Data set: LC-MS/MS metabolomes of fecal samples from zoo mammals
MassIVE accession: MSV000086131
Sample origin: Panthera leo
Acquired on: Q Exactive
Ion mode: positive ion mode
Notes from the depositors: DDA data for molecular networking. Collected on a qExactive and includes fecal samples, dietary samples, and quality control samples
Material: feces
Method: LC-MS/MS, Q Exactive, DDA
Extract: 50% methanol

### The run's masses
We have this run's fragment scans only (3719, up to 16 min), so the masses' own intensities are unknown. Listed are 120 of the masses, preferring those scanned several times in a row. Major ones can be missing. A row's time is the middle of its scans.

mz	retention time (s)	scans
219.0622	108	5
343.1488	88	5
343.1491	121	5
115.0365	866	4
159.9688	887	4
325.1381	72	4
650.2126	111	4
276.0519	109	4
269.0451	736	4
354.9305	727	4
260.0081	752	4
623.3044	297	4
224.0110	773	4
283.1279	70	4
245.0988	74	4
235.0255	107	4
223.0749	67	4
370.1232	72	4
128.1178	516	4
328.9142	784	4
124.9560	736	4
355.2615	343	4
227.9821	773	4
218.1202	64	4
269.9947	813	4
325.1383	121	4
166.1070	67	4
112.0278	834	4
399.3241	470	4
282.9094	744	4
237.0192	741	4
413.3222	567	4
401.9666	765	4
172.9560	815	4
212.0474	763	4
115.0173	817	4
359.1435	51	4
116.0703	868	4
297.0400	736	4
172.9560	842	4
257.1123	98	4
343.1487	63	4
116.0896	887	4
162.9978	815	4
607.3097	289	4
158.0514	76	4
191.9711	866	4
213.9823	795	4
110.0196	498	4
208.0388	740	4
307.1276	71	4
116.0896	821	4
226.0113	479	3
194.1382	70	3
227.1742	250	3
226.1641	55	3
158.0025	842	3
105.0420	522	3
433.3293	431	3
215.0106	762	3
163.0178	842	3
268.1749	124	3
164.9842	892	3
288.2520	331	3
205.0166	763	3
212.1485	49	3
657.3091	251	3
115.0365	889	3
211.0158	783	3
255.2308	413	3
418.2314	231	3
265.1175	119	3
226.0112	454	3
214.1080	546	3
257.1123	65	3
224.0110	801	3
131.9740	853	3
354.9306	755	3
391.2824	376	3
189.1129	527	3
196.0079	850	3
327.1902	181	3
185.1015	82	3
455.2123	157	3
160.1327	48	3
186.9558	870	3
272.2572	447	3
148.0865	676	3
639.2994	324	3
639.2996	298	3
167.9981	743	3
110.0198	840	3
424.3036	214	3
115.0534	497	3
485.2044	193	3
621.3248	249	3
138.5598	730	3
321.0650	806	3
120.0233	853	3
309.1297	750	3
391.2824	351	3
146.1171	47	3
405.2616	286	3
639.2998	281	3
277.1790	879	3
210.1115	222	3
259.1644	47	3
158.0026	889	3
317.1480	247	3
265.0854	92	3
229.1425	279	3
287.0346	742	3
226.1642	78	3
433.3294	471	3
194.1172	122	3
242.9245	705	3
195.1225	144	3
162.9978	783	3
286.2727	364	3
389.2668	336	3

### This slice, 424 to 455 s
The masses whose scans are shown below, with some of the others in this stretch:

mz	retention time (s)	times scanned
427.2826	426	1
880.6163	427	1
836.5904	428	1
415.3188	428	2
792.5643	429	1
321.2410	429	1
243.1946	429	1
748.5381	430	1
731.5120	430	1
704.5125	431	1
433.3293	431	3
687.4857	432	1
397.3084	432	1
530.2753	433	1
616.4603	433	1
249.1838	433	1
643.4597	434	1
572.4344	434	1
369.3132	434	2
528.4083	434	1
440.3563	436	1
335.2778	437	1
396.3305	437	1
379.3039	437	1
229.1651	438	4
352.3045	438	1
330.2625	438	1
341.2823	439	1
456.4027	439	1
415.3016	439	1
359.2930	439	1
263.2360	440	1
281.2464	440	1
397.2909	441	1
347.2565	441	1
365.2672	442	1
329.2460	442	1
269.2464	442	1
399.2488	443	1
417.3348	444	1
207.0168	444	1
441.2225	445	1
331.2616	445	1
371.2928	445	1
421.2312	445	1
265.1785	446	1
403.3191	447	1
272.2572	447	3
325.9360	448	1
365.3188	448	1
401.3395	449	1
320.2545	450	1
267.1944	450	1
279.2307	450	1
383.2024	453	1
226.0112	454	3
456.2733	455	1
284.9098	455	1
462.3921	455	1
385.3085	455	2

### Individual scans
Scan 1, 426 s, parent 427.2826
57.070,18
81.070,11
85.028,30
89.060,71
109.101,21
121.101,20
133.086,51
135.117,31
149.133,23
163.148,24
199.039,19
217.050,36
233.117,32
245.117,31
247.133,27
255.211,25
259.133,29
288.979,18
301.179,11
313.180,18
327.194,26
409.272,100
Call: Composition C27H39O4+; not identified further. Confidence 0.95.
Peaks:
57.070: C4H9+
81.070: C6H9+
85.028: C4H5O2+
109.101: C8H13+
121.101: C9H13+
135.117: C10H15+
149.133: C11H17+
163.148: C12H19+
199.039: C12H7O3+
217.050: C12H9O4+
233.117: C14H17O3+
245.117: C15H17O3+
247.133: C15H19O3+
255.211: C19H27+
259.133: C16H19O3+
301.179: C19H25O3+
313.180: C20H25O3+
409.272: C27H37O3+ loss of H2O

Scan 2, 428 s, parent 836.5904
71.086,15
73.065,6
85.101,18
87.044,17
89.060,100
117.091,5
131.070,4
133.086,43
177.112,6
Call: Likely formula C40H82O16 ([M+NH4]+, ion C40H86NO16+). Confidence 0.91. Class: Organooxygen compounds.
Peaks:
71.086: C5H11+
73.065: C4H9O+
85.101: C6H13+
87.044: C4H7O2+
89.060: C4H9O2+
117.091: C6H13O2+
133.086: C6H13O3+
177.112: C8H17O4+
Ranked candidates for C40H82O16 [M+NH4]+:
48% CCCCCCCCCCOCCOCCOCCOCCOCCOCCOCCOCCOCCOCCOCCOCCOCCOCCOCCO
52% not listed

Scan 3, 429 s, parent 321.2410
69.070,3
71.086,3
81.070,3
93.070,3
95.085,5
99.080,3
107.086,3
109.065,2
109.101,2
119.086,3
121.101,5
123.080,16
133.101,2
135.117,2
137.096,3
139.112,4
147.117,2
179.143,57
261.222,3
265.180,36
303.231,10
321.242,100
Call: A weak lead: FA 20:4;O, C20H32O3, [M+H]+. Confidence 0.53.
Peaks:
69.070: C5H9+
71.086: C5H11+
81.070: C6H9+
93.070: C7H9+
95.085: C7H11+
99.080: C6H11O+
107.086: C8H11+
119.086: C9H11+
121.101: C9H13+
123.080: C8H11O+
135.117: C10H15+
137.096: C9H13O+
139.112: C9H15O+
179.143: C12H19O+
261.222: C18H29O+ loss of C2H4O2
265.180: C16H25O3+ loss of C4H8
303.231: C20H31O2+ loss of H2O
321.242: C20H33O3+ precursor

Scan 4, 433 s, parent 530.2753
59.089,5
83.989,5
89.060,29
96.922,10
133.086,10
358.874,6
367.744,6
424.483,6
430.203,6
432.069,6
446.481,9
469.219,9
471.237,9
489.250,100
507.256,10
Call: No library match. Tentative formulas, best first: C26H44NO8S+, score 0.12. By mass alone: 133.086 C6H13O3+, 89.060 C4H9O2+.

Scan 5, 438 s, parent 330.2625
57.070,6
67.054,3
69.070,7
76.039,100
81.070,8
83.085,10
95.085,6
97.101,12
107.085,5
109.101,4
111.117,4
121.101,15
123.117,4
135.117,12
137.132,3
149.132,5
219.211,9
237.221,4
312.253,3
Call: Neutral formula C18H35NO4 ([M+H]+); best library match 3-hydroxyhexadecanoyl glycine, SMILES CCCCCCCCCCCCCC(O)CC(=O)NCC(=O)O. Chain isomers are possible. Belongs to Organic acids and derivatives > Carboxylic acids and derivatives.
Peaks:
57.070: C4H9+
67.054: C5H7+
69.070: C5H9+
76.039: C2H6NO2+
81.070: C6H9+
83.085: C6H11+
95.085: C7H11+
97.101: C7H13+
107.085: C8H11+
109.101: C8H13+
111.117: C8H15+
121.101: C9H13+
123.117: C9H15+
135.117: C10H15+
137.132: C10H17+
149.132: C11H17+
219.211: C16H27+
237.221: C16H29O+ loss of C2H7NO3
312.253: C18H34NO3+ loss of H2O

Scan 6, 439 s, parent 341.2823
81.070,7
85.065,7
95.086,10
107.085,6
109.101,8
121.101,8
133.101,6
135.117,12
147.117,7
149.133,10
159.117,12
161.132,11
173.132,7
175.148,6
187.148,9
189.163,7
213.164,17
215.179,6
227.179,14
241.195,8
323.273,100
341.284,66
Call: Composition C24H37O+; not identified further. Confidence 1.00. Class: Steroids and steroid derivatives.
Peaks:
81.070: C6H9+
85.065: C5H9O+
95.086: C7H11+
107.085: C8H11+
109.101: C8H13+
121.101: C9H13+
133.101: C10H13+
135.117: C10H15+
147.117: C11H15+
149.133: C11H17+
159.117: C12H15+
161.132: C12H17+
173.132: C13H17+
175.148: C13H19+
187.148: C14H19+
189.163: C14H21+
213.164: C16H21+
215.179: C16H23+
227.179: C17H23+
241.195: C18H25+
323.273: C24H35+ loss of H2O
341.284: C24H37O+ precursor
Ranked candidates:
4% CC(CCC=O)C1CCC2C3CCC4CC(O)CCC4(C)C3=CCC12C as [M+H-H2O]+
3% CC(=O)CCCC1CCC2C3CC=C4CC(O)CCC4(C)C3CCC12C as [M+H-H2O]+
3% Lithocholic acid, CC(CCC(=O)O)C1CCC2C3CCC4CC(O)CCC4(C)C3CCC12C as [M+H-2H2O]+
90% not listed

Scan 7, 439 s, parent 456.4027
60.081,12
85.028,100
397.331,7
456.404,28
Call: Lipid: CAR 20:0 (C27H53NO4, [M+H]+).
Peaks:
60.081: C3H10N+
85.028: C4H5O2+
397.331: C24H45O4+ loss of C3H9N
456.404: C27H54NO4+ precursor

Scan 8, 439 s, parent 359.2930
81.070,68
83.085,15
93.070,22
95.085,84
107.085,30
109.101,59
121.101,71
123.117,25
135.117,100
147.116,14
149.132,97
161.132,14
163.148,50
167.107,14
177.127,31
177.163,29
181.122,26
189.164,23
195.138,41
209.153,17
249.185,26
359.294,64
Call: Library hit: Lithocholic acid; C24H40O3; [M+H-H2O]+; CC(CCC(=O)O)C1CCC2C3CCC4CC(O)CCC4(C)C3CCC12C. (Lipids and lipid-like molecules > Steroids and steroid derivatives).
Peaks:
81.070: C6H9+
83.085: C6H11+
93.070: C7H9+
95.085: C7H11+
107.085: C8H11+
109.101: C8H13+
121.101: C9H13+
123.117: C9H15+
135.117: C10H15+
147.116: C11H15+
149.132: C11H17+
161.132: C12H17+
163.148: C12H19+
167.107: C10H15O2+
177.127: C12H17O+
177.163: C13H21+
181.122: C11H17O2+
189.164: C14H21+
195.138: C12H19O2+
209.153: C13H21O2+
249.185: C16H25O2+
359.294: C24H39O2+ precursor

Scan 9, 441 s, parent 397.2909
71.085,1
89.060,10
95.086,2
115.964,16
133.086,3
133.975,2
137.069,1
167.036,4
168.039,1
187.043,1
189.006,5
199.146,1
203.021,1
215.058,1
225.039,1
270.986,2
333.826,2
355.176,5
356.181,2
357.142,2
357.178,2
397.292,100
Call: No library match. Formula: undetermined. By mass alone: 133.086 C6H13O3+, 95.086 C7H11+, 89.060 C4H9O2+, 71.085 C5H11+.

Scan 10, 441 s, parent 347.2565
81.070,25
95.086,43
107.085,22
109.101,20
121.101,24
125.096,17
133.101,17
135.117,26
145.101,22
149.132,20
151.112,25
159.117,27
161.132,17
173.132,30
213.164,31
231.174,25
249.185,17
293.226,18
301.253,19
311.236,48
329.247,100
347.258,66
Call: Composition C22H35O3+; not identified further. Confidence 1.00.
Peaks:
81.070: C6H9+
95.086: C7H11+
107.085: C8H11+
109.101: C8H13+
121.101: C9H13+
125.096: C8H13O+
133.101: C10H13+
135.117: C10H15+
145.101: C11H13+
149.132: C11H17+
151.112: C10H15O+
159.117: C12H15+
161.132: C12H17+
173.132: C13H17+
213.164: C16H21+
231.174: C16H23O+
249.185: C16H25O2+ loss of C6H10O
293.226: C22H29+ loss of 3 H2O
301.253: C21H33O+ loss of CH2O2
311.236: C22H31O+ loss of 2 H2O
329.247: C22H33O2+ loss of H2O
347.258: C22H35O3+ precursor

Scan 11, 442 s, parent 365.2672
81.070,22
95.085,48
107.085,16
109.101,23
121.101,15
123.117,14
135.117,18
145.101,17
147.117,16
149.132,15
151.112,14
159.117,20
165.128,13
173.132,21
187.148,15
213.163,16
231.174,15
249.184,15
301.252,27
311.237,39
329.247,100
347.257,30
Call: Composition C22H37O4+; not identified further. Confidence 0.99.
Peaks:
81.070: C6H9+
95.085: C7H11+
107.085: C8H11+
109.101: C8H13+
121.101: C9H13+
123.117: C9H15+
135.117: C10H15+
145.101: C11H13+
147.117: C11H15+
149.132: C11H17+
151.112: C10H15O+
159.117: C12H15+
165.128: C11H17O+
173.132: C13H17+
187.148: C14H19+
231.174: C16H23O+
249.184: C16H25O2+
301.252: C21H33O+ loss of CH2O2 + H2O
311.237: C22H31O+ loss of 3 H2O
329.247: C22H33O2+ loss of 2 H2O
347.257: C22H35O3+ loss of H2O

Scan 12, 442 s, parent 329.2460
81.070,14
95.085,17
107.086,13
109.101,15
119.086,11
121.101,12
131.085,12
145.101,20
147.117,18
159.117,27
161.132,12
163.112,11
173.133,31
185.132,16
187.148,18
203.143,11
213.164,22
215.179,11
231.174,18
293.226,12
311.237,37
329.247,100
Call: Composition C22H33O2+; not identified further. Confidence 1.00.
Peaks:
81.070: C6H9+
95.085: C7H11+
107.086: C8H11+
109.101: C8H13+
119.086: C9H11+
121.101: C9H13+
131.085: C10H11+
145.101: C11H13+
147.117: C11H15+
159.117: C12H15+
161.132: C12H17+
163.112: C11H15O+
173.133: C13H17+
185.132: C14H17+
187.148: C14H19+
203.143: C14H19O+
213.164: C16H21+
215.179: C16H23+
231.174: C16H23O+ loss of C6H10O
293.226: C22H29+ loss of 2 H2O
311.237: C22H31O+ loss of H2O
329.247: C22H33O2+ precursor

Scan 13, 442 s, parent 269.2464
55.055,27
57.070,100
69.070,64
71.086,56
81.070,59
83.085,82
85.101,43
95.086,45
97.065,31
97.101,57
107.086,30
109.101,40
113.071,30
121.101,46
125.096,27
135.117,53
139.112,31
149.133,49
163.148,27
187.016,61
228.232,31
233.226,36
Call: Composition C17H33O2+; not identified further. Confidence 1.00. Class: Fatty Acyls.
Peaks:
55.055: C4H7+
57.070: C4H9+
69.070: C5H9+
71.086: C5H11+
81.070: C6H9+
83.085: C6H11+
85.101: C6H13+
95.086: C7H11+
97.065: C6H9O+
97.101: C7H13+
107.086: C8H11+
109.101: C8H13+
121.101: C9H13+
125.096: C8H13O+
135.117: C10H15+
139.112: C9H15O+
233.226: C17H29+ loss of 2 H2O
Ranked candidates for C17H34O3 [M+H-H2O]+:
7% methyl 7-hydroxyhexadecanoate, CCCCCCCCCC(O)CCCCCC(=O)OC
7% methyl 10-hydroxyhexadecanoate, CCCCCCC(O)CCCCCCCCC(=O)OC
6% methyl 8-hydroxyhexadecanoate, CCCCCCCCC(O)CCCCCCC(=O)OC
5% methyl 6-hydroxyhexadecanoate, CCCCCCCCCCC(O)CCCCC(=O)OC
3% methyl 9-hydroxyhexadecanoate, CCCCCCCC(O)CCCCCCCC(=O)OC
72% not listed

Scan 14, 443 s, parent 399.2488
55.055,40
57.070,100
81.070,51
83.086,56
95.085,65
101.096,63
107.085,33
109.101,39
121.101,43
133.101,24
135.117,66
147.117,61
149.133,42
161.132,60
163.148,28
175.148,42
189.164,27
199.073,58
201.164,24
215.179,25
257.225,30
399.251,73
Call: Ion formula probably C23H36NaO4+. Confidence 0.53.
Peaks:
55.055: C4H7+
57.070: C4H9+
81.070: C6H9+
83.086: C6H11+
95.085: C7H11+
101.096: C6H13O+
107.085: C8H11+
109.101: C8H13+
121.101: C9H13+
133.101: C10H13+
135.117: C10H15+
147.117: C11H15+
149.133: C11H17+
161.132: C12H17+
163.148: C12H19+
175.148: C13H19+
189.164: C14H21+
199.073: C11H12NaO2+
201.164: C15H21+
215.179: C16H23+
399.251: C23H36NaO4+ precursor

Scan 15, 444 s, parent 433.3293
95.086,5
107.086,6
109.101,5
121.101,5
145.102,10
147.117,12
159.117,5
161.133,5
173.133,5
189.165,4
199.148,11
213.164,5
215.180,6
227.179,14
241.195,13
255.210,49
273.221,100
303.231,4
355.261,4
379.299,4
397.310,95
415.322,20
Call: Composition C27H45O4+; not identified further. Confidence 1.00. Class: Steroids and steroid derivatives.
Peaks:
95.086: C7H11+
107.086: C8H11+
109.101: C8H13+
121.101: C9H13+
145.102: C11H13+
147.117: C11H15+
159.117: C12H15+
161.133: C12H17+
173.133: C13H17+
199.148: C15H19+
213.164: C16H21+
215.180: C16H23+
227.179: C17H23+
241.195: C18H25+
255.210: C19H27+
273.221: C19H29O+
303.231: C20H31O2+
379.299: C27H39O+ loss of 3 H2O
397.310: C27H41O2+ loss of 2 H2O
415.322: C27H43O3+ loss of H2O

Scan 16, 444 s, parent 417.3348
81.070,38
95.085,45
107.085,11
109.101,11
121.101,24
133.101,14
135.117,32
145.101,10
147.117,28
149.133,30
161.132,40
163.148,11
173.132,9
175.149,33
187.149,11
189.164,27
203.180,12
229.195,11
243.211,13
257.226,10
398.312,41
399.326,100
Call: Composition C27H45O3+; not identified further. Confidence 1.00. Class: Steroids and steroid derivatives.
Peaks:
81.070: C6H9+
95.085: C7H11+
107.085: C8H11+
109.101: C8H13+
121.101: C9H13+
133.101: C10H13+
135.117: C10H15+
145.101: C11H13+
147.117: C11H15+
149.133: C11H17+
161.132: C12H17+
163.148: C12H19+
173.132: C13H17+
175.149: C13H19+
187.149: C14H19+
189.164: C14H21+
203.180: C15H23+
229.195: C17H25+
243.211: C18H27+
257.226: C19H29+
399.326: C27H43O2+ loss of H2O
Ranked candidates:
15% 3beta,7beta-Dihydroxy-5beta-cholestan-26-oic acid, CC(CCCC(C)C1CCC2C3C(O)CC4CC(O)CCC4(C)C3CCC12C)C(=O)O as [M+H-H2O]+
5% 3beta,12alpha-Dihydroxy-5beta-cholestan-26-oic acid, CC(CCCC(C)C1CCC2C3CCC4CC(O)CCC4(C)C3CC(O)C12C)C(=O)O as [M+H-H2O]+
4% 3-hydroxy-5-cholestenoic acid, CC(CCCC(C)C1CCC2C3CC=C4CC(O)CCC4(C)C3CCC12C)C(=O)O as [M+H]+
76% not listed

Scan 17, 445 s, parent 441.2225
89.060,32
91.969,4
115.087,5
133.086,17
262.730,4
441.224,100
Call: Ion formula probably C24H34NaO6+. A better scan would help confirm this. Confidence 0.74.

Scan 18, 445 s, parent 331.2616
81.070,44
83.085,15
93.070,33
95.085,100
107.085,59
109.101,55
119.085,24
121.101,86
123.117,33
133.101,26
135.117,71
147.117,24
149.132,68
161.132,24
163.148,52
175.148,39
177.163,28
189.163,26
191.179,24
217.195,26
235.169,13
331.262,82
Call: A weak lead: FA 22:4;O, C22H36O3, [M+H-H2O]+. Confidence 0.81.
Peaks:
81.070: C6H9+
83.085: C6H11+
93.070: C7H9+
95.085: C7H11+
107.085: C8H11+
109.101: C8H13+
119.085: C9H11+
121.101: C9H13+
123.117: C9H15+
133.101: C10H13+
135.117: C10H15+
147.117: C11H15+
149.132: C11H17+
161.132: C12H17+
163.148: C12H19+
175.148: C13H19+
177.163: C13H21+
189.163: C14H21+
191.179: C14H23+
217.195: C16H25+
235.169: C15H23O2+ loss of C7H12
331.262: C22H35O2+ precursor

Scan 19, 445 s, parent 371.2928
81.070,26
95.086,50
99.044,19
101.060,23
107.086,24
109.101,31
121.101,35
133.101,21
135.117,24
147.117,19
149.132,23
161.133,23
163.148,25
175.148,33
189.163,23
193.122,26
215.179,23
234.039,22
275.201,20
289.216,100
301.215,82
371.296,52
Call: Likely formula C25H42O4 ([M+H-2H2O]+, ion C25H39O2+). Confidence 0.76. Class: Steroids and steroid derivatives.
Peaks:
81.070: C6H9+
95.086: C7H11+
99.044: C5H7O2+
101.060: C5H9O2+
107.086: C8H11+
109.101: C8H13+
121.101: C9H13+
133.101: C10H13+
135.117: C10H15+
147.117: C11H15+
149.132: C11H17+
161.133: C12H17+
163.148: C12H19+
175.148: C13H19+
189.163: C14H21+
193.122: C12H17O2+
215.179: C16H23+
275.201: C18H27O2+ loss of C7H12
289.216: C19H29O2+ loss of C6H10
301.215: C20H29O2+ loss of C5H10
371.296: C25H39O2+ precursor
Ranked candidates for C25H42O4 [M+H-2H2O]+:
6% CC(CCC(=O)O)C1CCC2C3C(O)C(C)C4CC(O)CCC4(C)C3CCC12C
4% CC(CCC(=O)O)C1CCC2C3C(O)CC4CC(O)CC(C)C4(C)C3CCC12C
90% not listed

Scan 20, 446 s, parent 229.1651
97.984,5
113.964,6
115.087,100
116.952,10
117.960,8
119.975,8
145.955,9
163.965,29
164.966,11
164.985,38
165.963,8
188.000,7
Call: Composition C10H21N4O2+; not identified further. Confidence 0.99.
Peaks:
115.087: C5H11N2O+

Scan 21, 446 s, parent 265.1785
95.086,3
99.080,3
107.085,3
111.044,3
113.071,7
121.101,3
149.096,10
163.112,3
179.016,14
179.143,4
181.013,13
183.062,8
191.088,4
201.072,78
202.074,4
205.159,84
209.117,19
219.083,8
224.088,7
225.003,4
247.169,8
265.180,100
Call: Composition C16H25O3+; not identified further. Confidence 0.97.
Peaks:
149.096: C10H13O+
179.143: C12H19O+ loss of C4H6O2
205.159: C14H21O+ loss of C2H4O2
209.117: C12H17O3+ loss of C4H8
247.169: C16H23O2+ loss of H2O
265.180: C16H25O3+ precursor

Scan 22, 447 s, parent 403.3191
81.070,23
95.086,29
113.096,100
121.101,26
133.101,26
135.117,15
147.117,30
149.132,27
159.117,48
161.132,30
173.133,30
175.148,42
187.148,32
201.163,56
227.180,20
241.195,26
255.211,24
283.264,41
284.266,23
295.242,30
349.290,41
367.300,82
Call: Composition C26H43O3+; not identified further. Confidence 1.00. Class: Steroids and steroid derivatives.
Peaks:
81.070: C6H9+
95.086: C7H11+
113.096: C7H13O+
121.101: C9H13+
133.101: C10H13+
135.117: C10H15+
147.117: C11H15+
149.132: C11H17+
159.117: C12H15+
161.132: C12H17+
173.133: C13H17+
175.148: C13H19+
187.148: C14H19+
201.163: C15H21+
227.180: C17H23+
241.195: C18H25+
255.211: C19H27+
349.290: C26H37+ loss of 3 H2O
367.300: C26H39O+ loss of 2 H2O
Ranked candidates for C26H44O4 [M+H-H2O]+:
11% CCC(=O)CCC(C)C1CCC2C3C(O)CC4CC(O)CCC4(C)C3CC(O)C12C
89% not listed

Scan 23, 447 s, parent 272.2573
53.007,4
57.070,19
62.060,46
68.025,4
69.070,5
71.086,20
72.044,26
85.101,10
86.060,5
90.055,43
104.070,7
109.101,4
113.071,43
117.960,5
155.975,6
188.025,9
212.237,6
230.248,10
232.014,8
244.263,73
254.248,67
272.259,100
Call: N-acylethanolamine; NAE 14:0; C16H33NO2; [M+H]+.
Peaks:
57.070: C4H9+
62.060: C2H8NO+
69.070: C5H9+
71.086: C5H11+
72.044: C3H6NO+
85.101: C6H13+
86.060: C4H8NO+
90.055: C3H8NO2+
104.070: C4H10NO2+
109.101: C8H13+
212.237: C14H30N+ loss of C2H4O2
230.248: C14H32NO+ loss of C2H2O
244.263: C15H34NO+ loss of CO
254.248: C16H32NO+ loss of H2O
272.259: C16H34NO2+ precursor

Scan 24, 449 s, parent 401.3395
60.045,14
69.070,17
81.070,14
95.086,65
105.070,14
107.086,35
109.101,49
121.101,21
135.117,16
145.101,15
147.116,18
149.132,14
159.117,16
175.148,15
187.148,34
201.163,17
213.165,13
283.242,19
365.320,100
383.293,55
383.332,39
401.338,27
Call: Composition C27H45O2+; not identified further. Confidence 0.99. Class: Steroids and steroid derivatives.
Peaks:
69.070: C5H9+
81.070: C6H9+
95.086: C7H11+
105.070: C8H9+
107.086: C8H11+
109.101: C8H13+
121.101: C9H13+
135.117: C10H15+
145.101: C11H13+
147.116: C11H15+
149.132: C11H17+
159.117: C12H15+
175.148: C13H19+
187.148: C14H19+
201.163: C15H21+
283.242: C21H31+
365.320: C27H41+ loss of 2 H2O
401.338: C27H45O2+ precursor
Ranked candidates for C27H44O2 [M+H]+:
9% cholesta-5,7-dien-3beta,25-diol, CC(CCCC(C)(C)O)C1CCC2C3=CC=C4CC(O)CCC4(C)C3CCC21C
6% 25-epoxycholesterol, CC(CCC1OC1(C)C)C1CCC2C3CC=C4CC(O)CCC4(C)C3CCC12C
5% cholesta-5,7-dien-3beta,24S-diol, CC(C)C(O)CCC(C)C1CCC2C3=CC=C4CC(O)CCC4(C)C3CCC21C
3% Calcidiol, C=C1CCC(O)CC1=CC=C1CCCC2(C)C1CCC2C(C)CCCC(C)(C)O
77% not listed

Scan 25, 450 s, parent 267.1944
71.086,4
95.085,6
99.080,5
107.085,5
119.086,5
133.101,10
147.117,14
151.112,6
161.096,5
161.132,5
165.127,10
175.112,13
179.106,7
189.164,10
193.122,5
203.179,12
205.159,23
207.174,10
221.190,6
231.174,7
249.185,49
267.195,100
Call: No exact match. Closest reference: 5-hydroxyculmorin, CC1(C)C(O)CCC2(C)C3C(O)CC2(C)C(O)C31 ([M+H-H2O]+ 237.1849), shifted by +30.0106 (+CH2O). (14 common, 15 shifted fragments) Ion formula C16H27O3+. The link is tentative.
Peaks:
95.085: C7H11+
99.080: C6H11O+
107.085: C8H11+
119.086: C9H11+
133.101: C10H13+
147.117: C11H15+
151.112: C10H15O+
161.132: C12H17+
165.127: C11H17O+
179.106: C11H15O2+ loss of C5H12O
193.122: C12H17O2+ loss of C4H10O
205.159: C14H21O+ loss of C2H6O2
207.174: C14H23O+ loss of C2H4O2
221.190: C15H25O+ loss of CH2O2
231.174: C16H23O+ loss of 2 H2O
249.185: C16H25O2+ loss of H2O
267.195: C16H27O3+ precursor

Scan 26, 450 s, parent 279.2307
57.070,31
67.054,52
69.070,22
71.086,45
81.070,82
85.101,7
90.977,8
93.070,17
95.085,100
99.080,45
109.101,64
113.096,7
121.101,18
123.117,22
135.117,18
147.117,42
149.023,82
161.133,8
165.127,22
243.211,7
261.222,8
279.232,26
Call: Composition C18H31O2+; not identified further. Confidence 1.00. Class: Fatty Acyls.
Peaks:
57.070: C4H9+
67.054: C5H7+
69.070: C5H9+
71.086: C5H11+
81.070: C6H9+
85.101: C6H13+
93.070: C7H9+
95.085: C7H11+
99.080: C6H11O+
109.101: C8H13+
113.096: C7H13O+
121.101: C9H13+
123.117: C9H15+
135.117: C10H15+
147.117: C11H15+
161.133: C12H17+
165.127: C11H17O+
243.211: C18H27+ loss of 2 H2O
261.222: C18H29O+ loss of H2O
279.232: C18H31O2+ precursor

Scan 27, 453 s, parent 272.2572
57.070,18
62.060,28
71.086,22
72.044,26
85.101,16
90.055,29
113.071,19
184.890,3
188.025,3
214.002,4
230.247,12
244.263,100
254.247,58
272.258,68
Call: Likely formula C16H33NO2 ([M+H]+, ion C16H34NO2+). Confidence 0.86.
Peaks:
57.070: C4H9+
62.060: C2H8NO+
71.086: C5H11+
72.044: C3H6NO+
85.101: C6H13+
90.055: C3H8NO2+
230.247: C14H32NO+ loss of C2H2O
244.263: C15H34NO+ loss of CO
254.247: C16H32NO+ loss of H2O
272.258: C16H34NO2+ precursor

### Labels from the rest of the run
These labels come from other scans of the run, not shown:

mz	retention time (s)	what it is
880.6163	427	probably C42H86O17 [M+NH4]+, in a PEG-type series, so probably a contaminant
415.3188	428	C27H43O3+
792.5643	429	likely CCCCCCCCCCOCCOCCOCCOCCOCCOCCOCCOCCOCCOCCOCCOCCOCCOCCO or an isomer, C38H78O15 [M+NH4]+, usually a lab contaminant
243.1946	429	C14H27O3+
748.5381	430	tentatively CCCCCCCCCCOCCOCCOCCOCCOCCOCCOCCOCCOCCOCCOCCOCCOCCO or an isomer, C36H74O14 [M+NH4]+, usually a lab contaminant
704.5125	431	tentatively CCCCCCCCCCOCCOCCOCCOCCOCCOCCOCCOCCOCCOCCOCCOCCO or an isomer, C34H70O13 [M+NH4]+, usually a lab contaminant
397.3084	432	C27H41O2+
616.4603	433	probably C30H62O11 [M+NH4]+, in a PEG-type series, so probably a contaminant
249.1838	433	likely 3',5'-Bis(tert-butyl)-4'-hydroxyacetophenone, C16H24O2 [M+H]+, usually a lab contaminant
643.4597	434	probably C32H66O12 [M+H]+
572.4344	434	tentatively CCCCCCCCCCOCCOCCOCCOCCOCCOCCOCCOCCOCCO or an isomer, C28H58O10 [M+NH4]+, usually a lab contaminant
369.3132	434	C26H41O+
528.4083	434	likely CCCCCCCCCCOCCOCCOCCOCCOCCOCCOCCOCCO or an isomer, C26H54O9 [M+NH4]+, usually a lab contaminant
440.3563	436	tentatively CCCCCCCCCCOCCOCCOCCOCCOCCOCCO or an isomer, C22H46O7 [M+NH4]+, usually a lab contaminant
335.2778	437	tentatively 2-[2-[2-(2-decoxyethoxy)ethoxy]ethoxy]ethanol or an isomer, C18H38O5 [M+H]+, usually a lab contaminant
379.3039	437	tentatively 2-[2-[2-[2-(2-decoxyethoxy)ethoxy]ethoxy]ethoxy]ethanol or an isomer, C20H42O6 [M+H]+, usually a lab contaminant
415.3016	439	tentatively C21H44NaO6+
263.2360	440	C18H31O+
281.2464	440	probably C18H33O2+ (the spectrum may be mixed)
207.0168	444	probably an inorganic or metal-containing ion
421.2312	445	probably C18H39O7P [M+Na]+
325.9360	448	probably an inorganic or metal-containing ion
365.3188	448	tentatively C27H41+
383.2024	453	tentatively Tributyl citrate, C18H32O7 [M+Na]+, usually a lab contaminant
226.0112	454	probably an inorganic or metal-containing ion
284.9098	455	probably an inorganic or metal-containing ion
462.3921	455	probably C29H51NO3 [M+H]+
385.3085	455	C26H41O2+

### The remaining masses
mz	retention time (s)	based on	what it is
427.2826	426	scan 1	C27H39O4+
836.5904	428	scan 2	probably C40H82O16 [M+NH4]+, in a PEG-type series, so probably a contaminant
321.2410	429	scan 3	tentatively FA 20:4;O, C20H32O3 [M+H]+
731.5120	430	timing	probably [M+H]+ of the molecule that gives 748.5381 (C36H74O14), usually a lab contaminant
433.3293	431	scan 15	C27H45O4+
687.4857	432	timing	probably [M+H]+ of the molecule that gives 704.5125 (C34H70O13), usually a lab contaminant
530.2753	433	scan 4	unknown
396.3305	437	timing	probably [M+NH4]+ of the molecule that gives 379.3039 (C20H42O6), usually a lab contaminant
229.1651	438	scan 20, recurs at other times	C10H21N4O2+ (perhaps background, or a peak's tail)
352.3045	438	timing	probably [M+NH4]+ of the molecule that gives 335.2778 (C18H38O5), usually a lab contaminant
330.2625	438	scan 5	putatively 3-hydroxyhexadecanoyl glycine or an isomer, C18H35NO4 [M+H]+
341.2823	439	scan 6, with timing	probably [M+H-2H2O]+ of the molecule that gives 359.2930 (putatively Lithocholic acid)
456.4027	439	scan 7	CAR 20:0, C27H53NO4 [M+H]+
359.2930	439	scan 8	putatively Lithocholic acid, C24H40O3 [M+H-H2O]+
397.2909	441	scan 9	unknown
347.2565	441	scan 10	C22H35O3+
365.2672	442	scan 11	C22H37O4+
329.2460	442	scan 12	C22H33O2+
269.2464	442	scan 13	C17H33O2+
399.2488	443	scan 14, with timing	tentatively C23H36NaO4+, though it may just be [M+H]+ of the molecule that gives 421.2312 (C18H39O7P)
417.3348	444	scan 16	C27H45O3+
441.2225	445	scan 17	tentatively C24H34NaO6+
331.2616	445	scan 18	tentatively FA 22:4;O, C22H36O3 [M+H-H2O]+
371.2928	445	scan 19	probably C25H42O4 [M+H-2H2O]+
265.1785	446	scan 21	C16H25O3+
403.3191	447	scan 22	C26H43O3+
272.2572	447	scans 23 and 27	NAE 14:0, C16H33NO2 [M+H]+
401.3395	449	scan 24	C27H45O2+
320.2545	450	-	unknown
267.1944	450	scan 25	C16H27O3+
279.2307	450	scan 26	C18H31O2+
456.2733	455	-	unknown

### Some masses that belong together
- At 430 s, 2 masses probably come from one molecule, tentatively CCCCCCCCCCOCCOCCOCCOCCOCCOCCOCCOCCOCCOCCOCCOCCOCCO or an isomer (C36H74O14), usually a lab contaminant: 748.5381 [M+NH4]+ and 731.5120 [M+H]+.
- At 431 s, 2 masses probably come from one molecule, tentatively CCCCCCCCCCOCCOCCOCCOCCOCCOCCOCCOCCOCCOCCOCCOCCO or an isomer (C34H70O13), usually a lab contaminant: 704.5125 [M+NH4]+ and 687.4857 [M+H]+.
- At 437 s, 2 masses probably come from one molecule, tentatively 2-[2-[2-(2-decoxyethoxy)ethoxy]ethoxy]ethanol or an isomer (C18H38O5), usually a lab contaminant: 335.2778 [M+H]+ and 352.3045 [M+NH4]+.
- At 437 s, 2 masses probably come from one molecule, tentatively 2-[2-[2-[2-(2-decoxyethoxy)ethoxy]ethoxy]ethoxy]ethanol or an isomer (C20H42O6), usually a lab contaminant: 379.3039 [M+H]+ and 396.3305 [M+NH4]+.
- At 439 s, 2 masses probably come from one molecule, putatively Lithocholic acid (C24H40O3): 359.2930 [M+H-H2O]+ and 341.2823 [M+H-2H2O]+.